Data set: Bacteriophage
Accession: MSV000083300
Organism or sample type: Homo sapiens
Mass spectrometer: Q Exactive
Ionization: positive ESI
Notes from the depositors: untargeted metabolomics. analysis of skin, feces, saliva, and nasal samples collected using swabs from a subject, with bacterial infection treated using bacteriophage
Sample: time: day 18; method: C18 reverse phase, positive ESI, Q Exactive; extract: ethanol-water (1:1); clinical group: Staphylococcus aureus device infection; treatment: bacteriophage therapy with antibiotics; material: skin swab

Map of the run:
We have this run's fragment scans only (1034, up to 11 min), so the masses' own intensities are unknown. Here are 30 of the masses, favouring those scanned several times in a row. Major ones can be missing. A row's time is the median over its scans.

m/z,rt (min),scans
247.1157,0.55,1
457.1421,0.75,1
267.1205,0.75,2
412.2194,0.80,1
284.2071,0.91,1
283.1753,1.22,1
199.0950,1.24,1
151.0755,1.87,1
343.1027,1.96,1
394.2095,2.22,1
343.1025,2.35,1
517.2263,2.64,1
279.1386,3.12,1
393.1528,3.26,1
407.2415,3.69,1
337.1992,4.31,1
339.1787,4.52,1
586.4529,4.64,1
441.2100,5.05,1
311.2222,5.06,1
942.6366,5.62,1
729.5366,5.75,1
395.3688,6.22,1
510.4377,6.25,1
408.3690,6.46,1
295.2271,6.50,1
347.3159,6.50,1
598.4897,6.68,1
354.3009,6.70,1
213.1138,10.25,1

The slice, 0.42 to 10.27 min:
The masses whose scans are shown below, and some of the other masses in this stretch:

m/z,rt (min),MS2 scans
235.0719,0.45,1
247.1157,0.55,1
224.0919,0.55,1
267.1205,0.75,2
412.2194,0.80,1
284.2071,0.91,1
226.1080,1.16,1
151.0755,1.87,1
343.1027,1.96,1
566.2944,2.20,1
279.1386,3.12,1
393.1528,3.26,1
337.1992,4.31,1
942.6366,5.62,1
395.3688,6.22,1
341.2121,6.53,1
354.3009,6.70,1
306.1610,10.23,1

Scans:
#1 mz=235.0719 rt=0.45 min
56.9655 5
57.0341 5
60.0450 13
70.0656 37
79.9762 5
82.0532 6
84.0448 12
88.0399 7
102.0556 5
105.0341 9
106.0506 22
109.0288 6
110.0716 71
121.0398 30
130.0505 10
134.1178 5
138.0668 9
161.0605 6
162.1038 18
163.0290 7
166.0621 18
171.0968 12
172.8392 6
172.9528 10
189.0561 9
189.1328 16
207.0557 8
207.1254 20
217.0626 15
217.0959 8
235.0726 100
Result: Ion formula probably C11H11N2O4+. Another ion of the same compound would help confirm this.

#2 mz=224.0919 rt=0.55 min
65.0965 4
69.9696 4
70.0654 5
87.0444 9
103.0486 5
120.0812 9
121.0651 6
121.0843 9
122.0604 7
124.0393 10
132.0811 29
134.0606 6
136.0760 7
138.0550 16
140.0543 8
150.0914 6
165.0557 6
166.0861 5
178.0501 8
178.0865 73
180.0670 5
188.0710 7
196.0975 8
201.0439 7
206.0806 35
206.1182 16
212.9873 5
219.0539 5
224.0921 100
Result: Ion C11H14NO4+, likely [M+H]+ of C11H13NO4; structure open. Estimated probability 0.78.
Annotated peaks: 224.0921 C11H14NO4+ precursor; 196.0975 C10H14NO3+; 188.0710 C11H10NO2+; 178.0865 C10H12NO2+; 178.0501 C9H8NO3+; 166.0861 C9H12NO2+; 165.0557 C9H9O3+; 150.0914 C9H12NO+; 138.0550 C7H8NO2+; 136.0760 C8H10NO+; 134.0606 C8H8NO+; 132.0811 C9H10N+; 124.0393 C6H6NO2+; 122.0604 C7H8NO+; 121.0651 C8H9O+; 120.0812 C8H10N+; 87.0444 C4H7O2+; 70.0654 C4H8N+
Chance of each structure for C11H13NO4 [M+H]+: 2-[[carboxy(phenyl)methyl]amino]propanoic acid, CC(NC(C(=O)O)c1ccccc1)C(=O)O: 13%; none of these: 87%

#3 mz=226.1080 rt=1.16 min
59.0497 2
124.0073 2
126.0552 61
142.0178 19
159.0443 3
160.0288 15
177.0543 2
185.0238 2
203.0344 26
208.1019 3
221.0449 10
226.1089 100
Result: Ion formula probably C11H16NO4+. The call may need more than this one scan.

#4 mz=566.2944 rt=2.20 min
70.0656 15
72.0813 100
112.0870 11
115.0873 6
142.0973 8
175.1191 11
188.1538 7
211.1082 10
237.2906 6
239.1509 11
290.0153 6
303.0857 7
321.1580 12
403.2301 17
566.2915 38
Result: Low-mass fragments fit 142.0973 C6H12N3O+, 115.0873 C5H11N2O+, 112.0870 C5H10N3+, 72.0813 C4H10N+, 70.0656 C4H8N+. Often a marker: 70.0656 (proline immonium); isomers are possible.

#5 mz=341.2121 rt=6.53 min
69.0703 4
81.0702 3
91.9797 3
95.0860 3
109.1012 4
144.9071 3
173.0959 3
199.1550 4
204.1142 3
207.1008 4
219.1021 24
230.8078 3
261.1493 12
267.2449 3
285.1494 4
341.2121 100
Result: Tentatively Cannabidiolic acid, C=C(C)C1CCC(C)=CC1c1c(O)cc(CCCCC)c(C(=O)O)c1O or a related isomer (C22H30O4, [M+H-H2O]+). Estimated probability 0.63. Class: Benzene and substituted derivatives.
Annotated peaks: 341.2121 C22H29O3+ precursor; 285.1494 C18H21O3+; 261.1493 C16H21O3+; 219.1021 C13H15O3+; 204.1142 C13H16O2+•; 173.0959 C12H13O+; 109.1012 C8H13+; 95.0860 C7H11+; 81.0702 C6H9+; 69.0703 C5H9+
Chance of each structure for C22H30O4 [M+H-H2O]+: Cannabidiolic acid, C=C(C)C1CCC(C)=CC1c1c(O)cc(CCCCC)c(C(=O)O)c1O: 37%; delta(9)-Tetrahydrocannabinolic acid, CCCCCc1cc2c(c(O)c1C(=O)O)C1C=C(C)CCC1C(C)(C)O2: 22%; Cannabichromenic acid, CCCCCc1cc2c(c(O)c1C(=O)O)C=CC(C)(CCC=C(C)C)O2: 18%; CCCCCc1cc(O)c2c(c1C(=O)O)OC(C)(CCC=C(C)C)C=C2: 9%; Thca-b, CCCCCc1cc(O)c2c(c1C(=O)O)OC(C)(C)C1CCC(C)=CC21: 4%; none of these: 10%

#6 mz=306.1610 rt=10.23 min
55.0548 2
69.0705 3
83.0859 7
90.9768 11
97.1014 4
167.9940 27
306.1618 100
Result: Low-mass fragments fit 97.1014 C7H13+, 83.0859 C6H11+, 69.0705 C5H9+, 55.0548 C4H7+.

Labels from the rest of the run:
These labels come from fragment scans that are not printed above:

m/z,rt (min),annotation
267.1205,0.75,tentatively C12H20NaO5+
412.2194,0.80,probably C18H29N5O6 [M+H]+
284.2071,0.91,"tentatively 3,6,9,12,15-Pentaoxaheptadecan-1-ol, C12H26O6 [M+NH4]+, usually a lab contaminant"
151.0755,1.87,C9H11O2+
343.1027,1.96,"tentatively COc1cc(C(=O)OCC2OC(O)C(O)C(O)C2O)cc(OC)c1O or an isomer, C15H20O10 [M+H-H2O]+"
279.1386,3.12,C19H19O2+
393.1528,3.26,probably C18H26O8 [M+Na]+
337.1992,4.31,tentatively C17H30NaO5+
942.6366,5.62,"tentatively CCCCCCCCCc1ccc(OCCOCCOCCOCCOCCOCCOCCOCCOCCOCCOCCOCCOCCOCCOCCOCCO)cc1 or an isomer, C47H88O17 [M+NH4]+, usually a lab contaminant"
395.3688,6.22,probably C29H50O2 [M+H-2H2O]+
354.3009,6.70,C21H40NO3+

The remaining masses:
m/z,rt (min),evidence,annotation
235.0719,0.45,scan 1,tentatively C11H11N2O4+
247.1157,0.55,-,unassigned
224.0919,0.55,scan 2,probably C11H13NO4 [M+H]+
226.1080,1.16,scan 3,tentatively C11H16NO4+
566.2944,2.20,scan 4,unassigned
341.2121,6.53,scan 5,"tentatively Cannabidiolic acid or an isomer, C22H30O4 [M+H-H2O]+"
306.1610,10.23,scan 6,unassigned